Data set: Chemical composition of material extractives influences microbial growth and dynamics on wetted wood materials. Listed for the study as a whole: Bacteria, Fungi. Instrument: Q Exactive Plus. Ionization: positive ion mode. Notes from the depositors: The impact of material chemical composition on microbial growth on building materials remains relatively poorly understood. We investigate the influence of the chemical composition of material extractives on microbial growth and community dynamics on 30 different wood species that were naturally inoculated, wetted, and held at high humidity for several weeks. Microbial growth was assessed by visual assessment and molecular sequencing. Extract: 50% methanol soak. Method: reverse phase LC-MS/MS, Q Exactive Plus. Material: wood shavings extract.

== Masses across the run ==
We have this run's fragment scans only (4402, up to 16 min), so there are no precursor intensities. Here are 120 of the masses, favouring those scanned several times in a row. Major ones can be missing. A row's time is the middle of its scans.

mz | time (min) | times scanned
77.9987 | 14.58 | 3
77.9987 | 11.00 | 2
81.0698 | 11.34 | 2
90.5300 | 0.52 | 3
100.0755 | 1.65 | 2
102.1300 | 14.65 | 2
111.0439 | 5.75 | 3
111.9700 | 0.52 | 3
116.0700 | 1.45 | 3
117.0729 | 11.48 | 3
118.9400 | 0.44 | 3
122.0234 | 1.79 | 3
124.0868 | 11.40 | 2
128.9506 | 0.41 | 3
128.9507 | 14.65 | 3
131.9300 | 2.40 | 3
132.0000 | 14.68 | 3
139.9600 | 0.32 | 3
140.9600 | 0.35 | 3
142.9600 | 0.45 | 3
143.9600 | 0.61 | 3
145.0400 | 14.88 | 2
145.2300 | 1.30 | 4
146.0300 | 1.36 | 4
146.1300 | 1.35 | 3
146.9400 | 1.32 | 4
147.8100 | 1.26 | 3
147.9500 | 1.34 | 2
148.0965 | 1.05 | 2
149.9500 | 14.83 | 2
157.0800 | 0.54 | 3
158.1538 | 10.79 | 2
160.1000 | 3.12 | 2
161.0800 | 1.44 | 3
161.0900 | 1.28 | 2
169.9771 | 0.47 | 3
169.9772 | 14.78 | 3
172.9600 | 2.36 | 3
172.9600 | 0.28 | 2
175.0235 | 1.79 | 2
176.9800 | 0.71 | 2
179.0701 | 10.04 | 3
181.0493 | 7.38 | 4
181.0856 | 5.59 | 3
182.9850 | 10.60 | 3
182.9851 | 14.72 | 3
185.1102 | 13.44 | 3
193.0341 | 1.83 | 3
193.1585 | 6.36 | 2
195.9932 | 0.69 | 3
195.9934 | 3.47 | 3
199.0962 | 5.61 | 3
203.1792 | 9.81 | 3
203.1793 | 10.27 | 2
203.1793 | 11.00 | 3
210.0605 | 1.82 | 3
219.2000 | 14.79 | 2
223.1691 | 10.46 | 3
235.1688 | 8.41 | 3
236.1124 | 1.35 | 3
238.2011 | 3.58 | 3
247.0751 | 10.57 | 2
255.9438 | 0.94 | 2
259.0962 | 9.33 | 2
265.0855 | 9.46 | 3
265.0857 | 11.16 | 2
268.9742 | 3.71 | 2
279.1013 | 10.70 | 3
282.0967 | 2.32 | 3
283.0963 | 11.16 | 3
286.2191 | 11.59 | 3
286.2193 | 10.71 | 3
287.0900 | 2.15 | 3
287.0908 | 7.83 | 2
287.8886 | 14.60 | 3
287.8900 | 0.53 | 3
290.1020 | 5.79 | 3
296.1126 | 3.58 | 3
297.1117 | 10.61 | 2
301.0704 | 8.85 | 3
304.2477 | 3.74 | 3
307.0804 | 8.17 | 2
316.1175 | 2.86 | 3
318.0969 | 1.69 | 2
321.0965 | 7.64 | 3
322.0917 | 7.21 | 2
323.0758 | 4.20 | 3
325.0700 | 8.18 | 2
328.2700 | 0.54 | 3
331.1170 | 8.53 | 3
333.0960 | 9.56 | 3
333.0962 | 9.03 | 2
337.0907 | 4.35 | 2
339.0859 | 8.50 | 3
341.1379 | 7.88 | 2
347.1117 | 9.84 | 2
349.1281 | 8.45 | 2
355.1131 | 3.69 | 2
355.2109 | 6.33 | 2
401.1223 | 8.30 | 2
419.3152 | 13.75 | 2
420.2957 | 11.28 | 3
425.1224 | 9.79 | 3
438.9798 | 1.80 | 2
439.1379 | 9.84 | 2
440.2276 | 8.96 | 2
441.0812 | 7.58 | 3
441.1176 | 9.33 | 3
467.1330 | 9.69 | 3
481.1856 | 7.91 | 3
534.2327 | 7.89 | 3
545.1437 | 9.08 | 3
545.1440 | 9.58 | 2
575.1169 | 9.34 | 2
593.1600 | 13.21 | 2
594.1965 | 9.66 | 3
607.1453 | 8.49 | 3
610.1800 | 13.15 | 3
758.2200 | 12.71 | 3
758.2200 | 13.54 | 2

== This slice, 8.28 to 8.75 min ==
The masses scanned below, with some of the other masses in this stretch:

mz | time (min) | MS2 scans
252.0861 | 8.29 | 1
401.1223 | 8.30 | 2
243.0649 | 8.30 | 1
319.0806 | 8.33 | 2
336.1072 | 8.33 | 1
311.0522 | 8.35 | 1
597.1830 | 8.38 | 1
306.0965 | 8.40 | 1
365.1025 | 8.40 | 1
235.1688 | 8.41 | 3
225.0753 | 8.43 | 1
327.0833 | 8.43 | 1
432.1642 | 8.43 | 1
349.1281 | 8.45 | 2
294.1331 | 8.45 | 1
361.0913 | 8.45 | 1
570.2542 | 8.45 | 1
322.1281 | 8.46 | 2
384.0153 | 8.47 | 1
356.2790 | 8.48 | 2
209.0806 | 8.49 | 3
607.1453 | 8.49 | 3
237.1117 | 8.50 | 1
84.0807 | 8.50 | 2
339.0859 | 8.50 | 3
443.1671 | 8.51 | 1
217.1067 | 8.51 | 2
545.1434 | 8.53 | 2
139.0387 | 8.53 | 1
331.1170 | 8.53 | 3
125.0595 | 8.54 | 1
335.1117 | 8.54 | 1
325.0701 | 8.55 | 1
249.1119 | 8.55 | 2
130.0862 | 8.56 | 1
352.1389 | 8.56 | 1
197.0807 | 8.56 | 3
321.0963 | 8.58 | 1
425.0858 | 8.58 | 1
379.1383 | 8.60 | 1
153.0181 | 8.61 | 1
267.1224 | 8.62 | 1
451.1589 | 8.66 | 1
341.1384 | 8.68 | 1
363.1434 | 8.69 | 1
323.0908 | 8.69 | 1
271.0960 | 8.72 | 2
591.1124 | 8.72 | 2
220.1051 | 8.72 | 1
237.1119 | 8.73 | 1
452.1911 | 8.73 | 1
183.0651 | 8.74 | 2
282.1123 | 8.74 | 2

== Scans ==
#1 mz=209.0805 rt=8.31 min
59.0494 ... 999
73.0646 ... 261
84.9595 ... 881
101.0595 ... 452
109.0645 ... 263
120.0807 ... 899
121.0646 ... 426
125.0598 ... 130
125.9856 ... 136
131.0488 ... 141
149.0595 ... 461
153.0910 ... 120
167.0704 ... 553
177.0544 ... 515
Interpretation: Neutral losses: CH4O to 177.0544, C2H2O to 167.0704, C2H4O2 to 149.0595. By mass alone: 167.0704 C9H11O3+, 153.0910 C9H13O2+, 125.0598 C7H9O2+, 121.0646 C8H9O+, 109.0645 C7H9O+, 101.0595 C5H9O2+, 73.0646 C4H9O+, 59.0494 C3H7O+.

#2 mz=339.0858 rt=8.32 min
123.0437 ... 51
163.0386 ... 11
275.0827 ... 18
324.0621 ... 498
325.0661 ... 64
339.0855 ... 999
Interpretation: Ion C19H15O6+, likely [M+H]+ of C19H14O6; structure open.
Fragment ions: 123.0437 = C7H7O2+; 324.0621 = C18H12O6+•; 339.0855 = precursor

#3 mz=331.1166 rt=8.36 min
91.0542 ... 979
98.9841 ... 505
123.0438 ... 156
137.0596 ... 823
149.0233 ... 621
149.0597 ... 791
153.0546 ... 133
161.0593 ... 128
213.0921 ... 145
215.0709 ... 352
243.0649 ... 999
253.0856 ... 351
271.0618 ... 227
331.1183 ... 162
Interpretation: Ion C18H19O6+, likely [M+H]+ of C18H18O6; structure open.
Fragment ions: 91.0542 = C7H7+; 123.0438 = C7H7O2+; 137.0596 = C8H9O2+; 149.0233 = C8H5O3+; 149.0597 = C9H9O2+; 153.0546 = C8H9O3+; 161.0593 = C10H9O2+; 215.0709 = C13H11O3+; 243.0649 = C14H11O4+; 253.0856 = C16H13O3+; 331.1183 = precursor

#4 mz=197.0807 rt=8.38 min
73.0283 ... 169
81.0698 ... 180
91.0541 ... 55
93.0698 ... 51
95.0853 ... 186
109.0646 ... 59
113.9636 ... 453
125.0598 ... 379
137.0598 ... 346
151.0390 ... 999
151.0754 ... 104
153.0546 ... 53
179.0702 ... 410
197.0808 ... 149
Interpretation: Tentatively beta-Hydroxypropiovanillone, COc1cc(C(=O)CCO)ccc1O (C10H12O4, [M+H]+).
Fragment ions: 73.0283 = C3H5O2+; 81.0698 = C6H9+; 91.0541 = C7H7+; 93.0698 = C7H9+; 95.0853 = C7H11+; 109.0646 = C7H9O+; 125.0598 = C7H9O2+; 137.0598 = C8H9O2+; 151.0390 = C8H7O3+; 151.0754 = C9H11O2+; 153.0546 = C8H9O3+; 179.0702 = C10H11O3+; 197.0808 = precursor
Possible structures for C10H12O4 [M+H]+ (probability): beta-Hydroxypropiovanillone, COc1cc(C(=O)CCO)ccc1O, p=0.64; 2,4'-dihydroxy-3'-methoxypropiophenone, COc1cc(C(=O)C(C)O)ccc1O, p=0.03; not listed, p=0.33

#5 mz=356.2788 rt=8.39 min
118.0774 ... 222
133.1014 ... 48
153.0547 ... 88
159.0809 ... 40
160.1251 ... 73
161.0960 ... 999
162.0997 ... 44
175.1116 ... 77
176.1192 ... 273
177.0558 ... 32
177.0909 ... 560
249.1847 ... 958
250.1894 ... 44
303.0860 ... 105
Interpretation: Tentatively 1,4-bis(2-tert-butylperoxypropan-2-yl)benzene, CC(C)(C)OOC(C)(C)c1ccc(C(C)(C)OOC(C)(C)C)cc1 (C20H34O4, [M+NH4]+).
Fragment ions: 118.0774 = C9H10+•; 133.1014 = C10H13+; 153.0547 = C8H9O3+; 159.0809 = C11H11O+; 161.0960 = C11H13O+; 175.1116 = C12H15O+; 176.1192 = C12H16O+•; 177.0909 = C11H13O2+
Possible structures for C20H34O4 [M+NH4]+ (probability): 1,4-bis(2-tert-butylperoxypropan-2-yl)benzene, CC(C)(C)OOC(C)(C)c1ccc(C(C)(C)OOC(C)(C)C)cc1, p=0.56; not listed, p=0.44

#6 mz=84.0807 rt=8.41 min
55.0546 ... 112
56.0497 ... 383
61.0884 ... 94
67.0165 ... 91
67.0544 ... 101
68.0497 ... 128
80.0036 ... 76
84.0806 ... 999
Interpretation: Composition C5H10N+; not identified further.
Fragment ions: 55.0546 = C4H7+; 56.0497 = C3H6N+; 67.0544 = C5H7+; 68.0497 = C4H6N+; 84.0806 = precursor

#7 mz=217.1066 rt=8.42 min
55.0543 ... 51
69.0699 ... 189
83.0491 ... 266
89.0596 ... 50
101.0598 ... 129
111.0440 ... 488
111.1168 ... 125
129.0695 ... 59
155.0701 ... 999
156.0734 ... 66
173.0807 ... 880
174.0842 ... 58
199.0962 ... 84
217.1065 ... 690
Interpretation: Composition C10H17O5+; not identified further.
Fragment ions: 55.0543 = C4H7+; 69.0699 = C5H9+; 83.0491 = C5H7O+; 89.0596 = C4H9O2+; 101.0598 = C5H9O2+; 111.0440 = C6H7O2+; 111.1168 = C8H15+; 155.0701 = C8H11O3+; 173.0807 = C8H13O4+; 199.0962 = C10H15O4+; 217.1065 = precursor

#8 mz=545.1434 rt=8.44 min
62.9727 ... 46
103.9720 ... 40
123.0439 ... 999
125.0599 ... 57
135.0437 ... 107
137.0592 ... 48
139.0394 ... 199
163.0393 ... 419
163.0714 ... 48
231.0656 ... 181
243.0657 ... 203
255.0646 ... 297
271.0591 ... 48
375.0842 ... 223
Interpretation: Ion C30H25O10+, likely [M+H]+ of C30H24O10; structure open. Likely class: Flavonoids.
Fragment ions: 123.0439 = C7H7O2+; 125.0599 = C7H9O2+; 135.0437 = C8H7O2+; 137.0592 = C8H9O2+; 139.0394 = C7H7O3+; 163.0393 = C9H7O3+; 231.0656 = C13H11O4+; 243.0657 = C14H11O4+; 255.0646 = C15H11O4+; 271.0591 = C15H11O5+

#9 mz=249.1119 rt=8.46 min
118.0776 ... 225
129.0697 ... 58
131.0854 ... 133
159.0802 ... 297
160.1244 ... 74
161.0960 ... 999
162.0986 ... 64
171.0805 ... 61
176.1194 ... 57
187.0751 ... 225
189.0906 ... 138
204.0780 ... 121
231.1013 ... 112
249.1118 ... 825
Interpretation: Composition C14H17O4+; not identified further.
Fragment ions: 118.0776 = C9H10+•; 129.0697 = C10H9+; 131.0854 = C10H11+; 159.0802 = C11H11O+; 161.0960 = C11H13O+; 171.0805 = C12H11O+; 187.0751 = C12H11O2+; 189.0906 = C12H13O2+; 204.0780 = C12H12O3+•; 231.1013 = C14H15O3+; 249.1118 = precursor

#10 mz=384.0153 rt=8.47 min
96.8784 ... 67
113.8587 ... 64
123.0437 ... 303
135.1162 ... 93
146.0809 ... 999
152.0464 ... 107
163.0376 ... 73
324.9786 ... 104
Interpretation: By mass alone: 146.0809 C6H12NO3+, 135.1162 C10H15+, 123.0437 C7H7O2+.

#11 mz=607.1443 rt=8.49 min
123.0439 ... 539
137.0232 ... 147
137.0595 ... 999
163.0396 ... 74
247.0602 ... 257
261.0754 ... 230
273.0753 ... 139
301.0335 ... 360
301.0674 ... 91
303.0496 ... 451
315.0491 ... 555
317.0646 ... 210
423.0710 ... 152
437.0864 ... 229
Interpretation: Formula candidates: C31H27O13+, score 0.81. Under C31H27O13+: peaks explained: 437.0864 C23H17O9+, 423.0710 C22H15O9+, 317.0646 C16H13O7+, 315.0491 C16H11O7+, 303.0496 C15H11O7+, 301.0335 C15H9O7+, 273.0753 C15H13O5+, 261.0754 C14H13O5+, 247.0602 C13H11O5+, 163.0396 C9H7O3+, 137.0595 C8H9O2+, 137.0232 C7H5O3+, 123.0439 C7H7O2+.

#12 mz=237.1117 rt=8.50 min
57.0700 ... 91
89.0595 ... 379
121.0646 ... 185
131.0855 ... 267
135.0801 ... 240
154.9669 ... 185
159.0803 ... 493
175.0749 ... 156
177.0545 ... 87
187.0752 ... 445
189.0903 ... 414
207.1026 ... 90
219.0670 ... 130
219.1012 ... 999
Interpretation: Ion C13H17O4+, likely [M+H]+ of C13H16O4; structure open.
Fragment ions: 57.0700 = C4H9+; 89.0595 = C4H9O2+; 121.0646 = C8H9O+; 131.0855 = C10H11+; 135.0801 = C9H11O+; 159.0803 = C11H11O+; 175.0749 = C11H11O2+; 177.0545 = C10H9O3+; 187.0752 = C12H11O2+; 189.0903 = C12H13O2+; 219.1012 = C13H15O3+

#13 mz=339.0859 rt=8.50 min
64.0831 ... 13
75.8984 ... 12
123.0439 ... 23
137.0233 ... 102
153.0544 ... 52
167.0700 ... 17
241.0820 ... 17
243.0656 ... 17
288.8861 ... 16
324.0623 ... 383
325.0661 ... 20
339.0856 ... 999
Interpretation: Ion C19H15O6+, likely [M+H]+ of C19H14O6; structure open.
Fragment ions: 123.0439 = C7H7O2+; 137.0233 = C7H5O3+; 153.0544 = C8H9O3+; 243.0656 = C14H11O4+; 324.0623 = C18H12O6+•; 339.0856 = precursor

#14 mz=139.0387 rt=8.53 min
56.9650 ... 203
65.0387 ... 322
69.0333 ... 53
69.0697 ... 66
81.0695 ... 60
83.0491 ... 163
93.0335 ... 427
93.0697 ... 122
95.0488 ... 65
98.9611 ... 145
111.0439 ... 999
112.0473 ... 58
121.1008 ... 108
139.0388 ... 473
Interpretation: [M+H]+ of C7H6O3; a weak lead is 3,4-Dihydroxybenzaldehyde, O=Cc1ccc(O)c(O)c1 or something close to it.
Fragment ions: 65.0387 = C5H5+; 69.0333 = C4H5O+; 83.0491 = C5H7O+; 93.0335 = C6H5O+; 95.0488 = C6H7O+; 111.0439 = C6H7O2+; 139.0388 = precursor
Possible structures for C7H6O3 [M+H]+ (probability): 3,4-Dihydroxybenzaldehyde, O=Cc1ccc(O)c(O)c1, p=0.30; 2,3-Dihydroxybenzaldehyde, O=Cc1cccc(O)c1O, p=0.06; 2,5-Dihydroxybenzaldehyde, O=Cc1cc(O)ccc1O, p=0.04; not listed, p=0.60

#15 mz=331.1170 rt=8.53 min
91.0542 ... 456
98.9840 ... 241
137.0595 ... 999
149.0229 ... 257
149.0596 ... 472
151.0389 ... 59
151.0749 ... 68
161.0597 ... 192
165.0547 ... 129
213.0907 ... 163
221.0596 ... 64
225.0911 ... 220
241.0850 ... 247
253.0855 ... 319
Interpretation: Ion C18H19O6+, likely [M+H]+ of C18H18O6; structure open.
Fragment ions: 91.0542 = C7H7+; 137.0595 = C8H9O2+; 149.0229 = C8H5O3+; 149.0596 = C9H9O2+; 151.0389 = C8H7O3+; 151.0749 = C9H11O2+; 161.0597 = C10H9O2+; 165.0547 = C9H9O3+; 213.0907 = C14H13O2+; 221.0596 = C15H9O2+; 225.0911 = C15H13O2+; 241.0850 = C15H13O3+; 253.0855 = C16H13O3+

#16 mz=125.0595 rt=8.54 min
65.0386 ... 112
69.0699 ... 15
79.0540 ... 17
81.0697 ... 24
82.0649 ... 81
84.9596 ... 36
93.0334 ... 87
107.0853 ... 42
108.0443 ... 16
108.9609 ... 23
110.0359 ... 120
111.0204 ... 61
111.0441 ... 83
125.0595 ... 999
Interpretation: Composition C7H9O2+; not identified further. Possibly formed in the source.
Fragment ions: 65.0386 = C5H5+; 69.0699 = C5H9+; 79.0540 = C6H7+; 81.0697 = C6H9+; 93.0334 = C6H5O+; 110.0359 = C6H6O2+•; 111.0441 = C6H7O2+; 125.0595 = precursor

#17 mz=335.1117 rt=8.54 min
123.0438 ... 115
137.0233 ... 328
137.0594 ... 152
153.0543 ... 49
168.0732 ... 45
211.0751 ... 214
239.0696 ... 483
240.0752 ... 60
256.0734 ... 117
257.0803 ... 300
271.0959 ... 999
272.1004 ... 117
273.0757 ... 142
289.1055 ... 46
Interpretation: Ion C17H19O7+, likely [M+H]+ of C17H18O7; structure open.
Fragment ions: 123.0438 = C7H7O2+; 137.0233 = C7H5O3+; 137.0594 = C8H9O2+; 153.0543 = C8H9O3+; 211.0751 = C14H11O2+; 239.0696 = C15H11O3+; 256.0734 = C15H12O4+•; 257.0803 = C15H13O4+; 271.0959 = C16H15O4+; 273.0757 = C15H13O5+

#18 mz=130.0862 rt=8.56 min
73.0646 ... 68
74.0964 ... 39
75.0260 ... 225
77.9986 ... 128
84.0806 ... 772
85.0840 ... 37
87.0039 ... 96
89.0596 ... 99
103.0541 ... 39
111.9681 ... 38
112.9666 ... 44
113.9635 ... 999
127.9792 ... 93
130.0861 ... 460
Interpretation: Ion C6H12NO2+, likely [M+H]+ of C6H11NO2; structure open.

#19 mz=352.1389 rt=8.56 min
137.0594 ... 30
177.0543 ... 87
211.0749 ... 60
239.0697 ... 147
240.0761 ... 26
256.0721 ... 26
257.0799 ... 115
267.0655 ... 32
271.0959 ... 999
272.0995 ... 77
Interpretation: Comes out with scan 17, and together they fit one molecule, C17H18O7, as [M+H]+ there and [M+NH4]+ here. The ion is then C17H22NO7+.
Fragment ions: 177.0543 = C10H9O3+; 211.0749 = C14H11O2+; 239.0697 = C15H11O3+; 257.0799 = C15H13O4+; 271.0959 = C16H15O4+

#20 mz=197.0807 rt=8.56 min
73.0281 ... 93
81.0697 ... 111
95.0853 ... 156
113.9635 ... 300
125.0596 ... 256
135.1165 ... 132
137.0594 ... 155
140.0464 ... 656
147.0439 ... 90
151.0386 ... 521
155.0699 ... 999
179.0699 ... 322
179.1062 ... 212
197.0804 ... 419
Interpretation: Composition C10H13O4+; not identified further.
Fragment ions: 73.0281 = C3H5O2+; 81.0697 = C6H9+; 95.0853 = C7H11+; 125.0596 = C7H9O2+; 137.0594 = C8H9O2+; 140.0464 = C7H8O3+•; 147.0439 = C9H7O2+; 151.0386 = C8H7O3+; 155.0699 = C8H11O3+; 179.0699 = C10H11O3+; 197.0804 = precursor

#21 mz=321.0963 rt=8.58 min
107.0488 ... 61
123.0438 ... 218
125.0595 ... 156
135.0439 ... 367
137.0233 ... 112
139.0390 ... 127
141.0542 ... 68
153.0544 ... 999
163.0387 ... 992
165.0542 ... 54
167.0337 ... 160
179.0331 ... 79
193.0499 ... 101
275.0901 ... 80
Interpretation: Composition C16H17O7+; not identified further.
Fragment ions: 107.0488 = C7H7O+; 123.0438 = C7H7O2+; 125.0595 = C7H9O2+; 135.0439 = C8H7O2+; 137.0233 = C7H5O3+; 139.0390 = C7H7O3+; 141.0542 = C7H9O3+; 153.0544 = C8H9O3+; 163.0387 = C9H7O3+; 165.0542 = C9H9O3+; 167.0337 = C8H7O4+; 179.0331 = C9H7O4+; 193.0499 = C10H9O4+; 275.0901 = C15H15O5+

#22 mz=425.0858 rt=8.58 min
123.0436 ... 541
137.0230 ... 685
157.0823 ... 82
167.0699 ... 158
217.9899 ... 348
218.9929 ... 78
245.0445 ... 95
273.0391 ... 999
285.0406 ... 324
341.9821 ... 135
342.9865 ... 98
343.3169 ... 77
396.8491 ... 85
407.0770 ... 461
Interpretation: Composition C22H17O9+; not identified further.
Fragment ions: 123.0436 = C7H7O2+; 137.0230 = C7H5O3+; 245.0445 = C13H9O5+; 273.0391 = C14H9O6+; 407.0770 = C22H15O8+
Possible structures for C22H16O9 [M+H]+ (probability): O=c1oc2cc(O)c3c(c2c2cc(O)c(O)cc12)OC(c1ccc(O)c(O)c1)C(O)C3, p=0.28; O=C1OC2C(c3ccc(O)c(O)c3)Oc3cc(O)ccc3C2c2c1cc(O)c(O)c2O, p=0.21; O=C1OC2C(c3cc(O)cc(O)c3)Oc3cc(O)ccc3C2c2c1cc(O)c(O)c2O (in silico), p=0.03; not listed, p=0.48

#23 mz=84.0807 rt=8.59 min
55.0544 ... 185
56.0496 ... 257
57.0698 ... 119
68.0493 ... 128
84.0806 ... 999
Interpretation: Ion C5H10N+, likely [M+H]+ of C5H9N; structure open.
Fragment ions: 55.0544 = C4H7+; 56.0496 = C3H6N+; 57.0698 = C4H9+; 68.0493 = C4H6N+; 84.0806 = precursor
Possible structures for C5H9N [M+H]+ (probability): Pentanenitrile, CCCCC#N, p=0.22; Isovaleronitrile, CC(C)CC#N, p=0.11; 2-ethyl-3-methyl-2H-azirine, CCC1N=C1C, p=0.09; not listed, p=0.58

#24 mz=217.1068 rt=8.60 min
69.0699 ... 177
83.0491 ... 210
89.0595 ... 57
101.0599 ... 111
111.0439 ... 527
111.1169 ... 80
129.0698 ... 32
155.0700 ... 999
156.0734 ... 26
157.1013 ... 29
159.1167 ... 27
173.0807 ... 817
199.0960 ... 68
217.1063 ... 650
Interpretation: Composition C10H17O5+; not identified further.
Fragment ions: 69.0699 = C5H9+; 83.0491 = C5H7O+; 89.0595 = C4H9O2+; 101.0599 = C5H9O2+; 111.0439 = C6H7O2+; 111.1169 = C8H15+; 155.0700 = C8H11O3+; 173.0807 = C8H13O4+; 199.0960 = C10H15O4+; 217.1063 = precursor

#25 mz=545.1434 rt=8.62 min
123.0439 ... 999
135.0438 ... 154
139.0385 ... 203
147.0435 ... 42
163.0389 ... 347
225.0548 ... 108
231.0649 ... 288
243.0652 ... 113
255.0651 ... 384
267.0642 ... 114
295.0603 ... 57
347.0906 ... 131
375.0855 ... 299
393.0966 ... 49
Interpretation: Composition C30H25O10+; not identified further. Likely class: Flavonoids.
Fragment ions: 123.0439 = C7H7O2+; 135.0438 = C8H7O2+; 139.0385 = C7H7O3+; 147.0435 = C9H7O2+; 163.0389 = C9H7O3+; 225.0548 = C14H9O3+; 231.0649 = C13H11O4+; 243.0652 = C14H11O4+; 255.0651 = C15H11O4+; 267.0642 = C16H11O4+; 295.0603 = C17H11O5+; 347.0906 = C21H15O5+; 375.0855 = C22H15O6+; 393.0966 = C22H17O7+

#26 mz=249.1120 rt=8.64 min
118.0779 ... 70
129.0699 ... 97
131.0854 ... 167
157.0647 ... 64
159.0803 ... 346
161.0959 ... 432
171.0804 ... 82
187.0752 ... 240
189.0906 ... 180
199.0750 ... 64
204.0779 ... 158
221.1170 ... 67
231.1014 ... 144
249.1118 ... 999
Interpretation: Composition C14H17O4+; not identified further.
Fragment ions: 118.0779 = C9H10+•; 129.0699 = C10H9+; 131.0854 = C10H11+; 157.0647 = C11H9O+; 159.0803 = C11H11O+; 161.0959 = C11H13O+; 171.0804 = C12H11O+; 187.0752 = C12H11O2+; 189.0906 = C12H13O2+; 199.0750 = C13H11O2+; 204.0779 = C12H12O3+•; 221.1170 = C13H17O3+; 231.1014 = C14H15O3+; 249.1118 = precursor

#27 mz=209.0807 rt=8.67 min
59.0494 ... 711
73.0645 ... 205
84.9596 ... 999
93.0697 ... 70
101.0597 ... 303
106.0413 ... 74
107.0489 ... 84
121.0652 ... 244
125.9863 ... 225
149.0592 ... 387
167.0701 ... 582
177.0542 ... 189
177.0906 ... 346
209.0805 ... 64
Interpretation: Composition C11H13O4+; not identified further.
Fragment ions: 59.0494 = C3H7O+; 73.0645 = C4H9O+; 93.0697 = C7H9+; 101.0597 = C5H9O2+; 107.0489 = C7H7O+; 121.0652 = C8H9O+; 149.0592 = C9H9O2+; 167.0701 = C9H11O3+; 177.0542 = C10H9O3+; 209.0805 = precursor

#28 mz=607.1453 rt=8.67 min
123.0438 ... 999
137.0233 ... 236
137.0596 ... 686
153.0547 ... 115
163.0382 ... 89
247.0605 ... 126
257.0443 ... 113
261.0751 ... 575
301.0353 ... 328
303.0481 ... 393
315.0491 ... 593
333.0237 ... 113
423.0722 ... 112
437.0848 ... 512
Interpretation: By mass alone: 153.0547 C8H9O3+, 123.0438 C7H7O2+.

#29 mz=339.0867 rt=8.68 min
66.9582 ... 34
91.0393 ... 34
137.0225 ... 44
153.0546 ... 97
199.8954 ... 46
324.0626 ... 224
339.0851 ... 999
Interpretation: Ion C19H15O6+, likely [M+H]+ of C19H14O6; structure open.
Fragment ions: 91.0393 = C3H7O3+; 137.0225 = C7H5O3+; 153.0546 = C8H9O3+; 324.0626 = C18H12O6+•; 339.0851 = precursor

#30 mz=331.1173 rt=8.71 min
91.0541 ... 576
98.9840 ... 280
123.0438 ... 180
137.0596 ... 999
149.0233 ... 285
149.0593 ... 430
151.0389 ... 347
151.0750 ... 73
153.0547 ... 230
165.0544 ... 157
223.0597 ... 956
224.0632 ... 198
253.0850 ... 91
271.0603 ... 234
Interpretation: Ion C18H19O6+, likely [M+H]+ of C18H18O6; structure open.
Fragment ions: 91.0541 = C7H7+; 123.0438 = C7H7O2+; 137.0596 = C8H9O2+; 149.0233 = C8H5O3+; 149.0593 = C9H9O2+; 151.0389 = C8H7O3+; 151.0750 = C9H11O2+; 153.0547 = C8H9O3+; 165.0544 = C9H9O3+; 223.0597 = C11H11O5+; 253.0850 = C16H13O3+; 271.0603 = C15H11O5+

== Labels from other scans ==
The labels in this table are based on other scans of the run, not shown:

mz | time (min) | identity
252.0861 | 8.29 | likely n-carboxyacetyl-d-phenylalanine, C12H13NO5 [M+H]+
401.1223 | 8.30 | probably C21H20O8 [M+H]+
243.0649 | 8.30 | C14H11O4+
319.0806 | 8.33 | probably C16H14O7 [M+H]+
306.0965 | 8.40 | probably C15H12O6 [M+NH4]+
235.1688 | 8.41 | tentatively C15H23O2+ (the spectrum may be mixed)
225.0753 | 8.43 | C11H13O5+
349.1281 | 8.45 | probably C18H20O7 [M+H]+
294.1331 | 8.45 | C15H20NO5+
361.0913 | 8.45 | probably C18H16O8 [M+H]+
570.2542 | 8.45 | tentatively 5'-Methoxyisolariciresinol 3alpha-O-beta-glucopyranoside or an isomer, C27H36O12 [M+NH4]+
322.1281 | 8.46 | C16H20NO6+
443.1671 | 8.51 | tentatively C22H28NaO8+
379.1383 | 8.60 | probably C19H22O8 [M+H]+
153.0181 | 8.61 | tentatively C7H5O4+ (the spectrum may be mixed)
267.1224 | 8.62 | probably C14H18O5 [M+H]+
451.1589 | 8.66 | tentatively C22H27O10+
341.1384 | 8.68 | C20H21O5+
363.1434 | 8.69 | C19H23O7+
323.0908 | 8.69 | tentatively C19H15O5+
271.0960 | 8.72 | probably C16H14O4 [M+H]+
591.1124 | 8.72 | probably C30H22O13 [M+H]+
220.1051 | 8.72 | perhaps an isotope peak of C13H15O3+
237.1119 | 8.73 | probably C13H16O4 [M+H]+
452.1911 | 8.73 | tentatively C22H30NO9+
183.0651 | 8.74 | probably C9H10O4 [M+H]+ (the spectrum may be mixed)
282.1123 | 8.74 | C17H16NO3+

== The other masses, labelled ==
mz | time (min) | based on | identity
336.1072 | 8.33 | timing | probably [M+NH4]+ of the molecule that gives 319.0806 (C16H14O7)
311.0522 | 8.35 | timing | probably [M+Na]+ of the molecule that gives 306.0965 (C15H12O6)
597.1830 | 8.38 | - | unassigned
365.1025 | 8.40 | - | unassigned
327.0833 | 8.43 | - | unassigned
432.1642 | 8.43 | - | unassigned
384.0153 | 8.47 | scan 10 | unassigned
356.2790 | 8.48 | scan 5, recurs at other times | tentatively 1,4-bis(2-tert-butylperoxypropan-2-yl)benzene, C20H34O4 [M+NH4]+, usually a lab contaminant (perhaps background, or a peak's tail)
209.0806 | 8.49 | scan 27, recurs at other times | C11H13O4+ (perhaps background, or a peak's tail)
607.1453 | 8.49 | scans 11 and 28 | unassigned
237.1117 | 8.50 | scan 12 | probably C13H16O4 [M+H]+
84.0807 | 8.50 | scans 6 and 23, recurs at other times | probably C5H9N [M+H]+ (perhaps background, or a peak's tail)
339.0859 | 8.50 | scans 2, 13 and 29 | probably C19H14O6 [M+H]+
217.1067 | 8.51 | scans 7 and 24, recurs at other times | C10H17O5+ (perhaps background, or a peak's tail)
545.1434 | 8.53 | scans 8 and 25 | probably C30H24O10 [M+H]+
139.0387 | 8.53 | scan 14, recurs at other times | tentatively 3,4-Dihydroxybenzaldehyde or an isomer, C7H6O3 [M+H]+ (perhaps background, or a peak's tail)
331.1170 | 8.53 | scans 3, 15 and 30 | probably C18H18O6 [M+H]+
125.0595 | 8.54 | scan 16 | C7H9O2+
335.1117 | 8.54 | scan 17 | probably C17H18O7 [M+H]+
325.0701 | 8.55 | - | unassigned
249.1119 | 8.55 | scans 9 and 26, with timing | probably [M+H-H2O]+ of the molecule that gives 267.1224 (C14H18O5)
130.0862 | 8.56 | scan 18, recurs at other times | probably C6H11NO2 [M+H]+ (perhaps background, or a peak's tail)
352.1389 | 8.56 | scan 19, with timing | probably [M+NH4]+ of the molecule that gives 335.1117 (C17H18O7)
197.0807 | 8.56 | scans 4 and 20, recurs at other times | tentatively beta-Hydroxypropiovanillone, C10H12O4 [M+H]+ (perhaps background, or a peak's tail)
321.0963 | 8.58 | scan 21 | C16H17O7+
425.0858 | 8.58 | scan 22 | C22H17O9+

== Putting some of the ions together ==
- At 8.33 min, 2 masses probably come from one molecule, C16H14O7: 319.0806 [M+H]+ and 336.1072 [M+NH4]+.
- At 8.40 min, 2 masses probably come from one molecule, C15H12O6: 306.0965 [M+NH4]+ and 311.0522 [M+Na]+.
- At 8.54 min, 2 masses probably come from one molecule, C17H18O7: 335.1117 [M+H]+ and 352.1389 [M+NH4]+.
- At 8.62 min, 2 masses probably come from one molecule, C14H18O5: 267.1224 [M+H]+ and 249.1119 [M+H-H2O]+.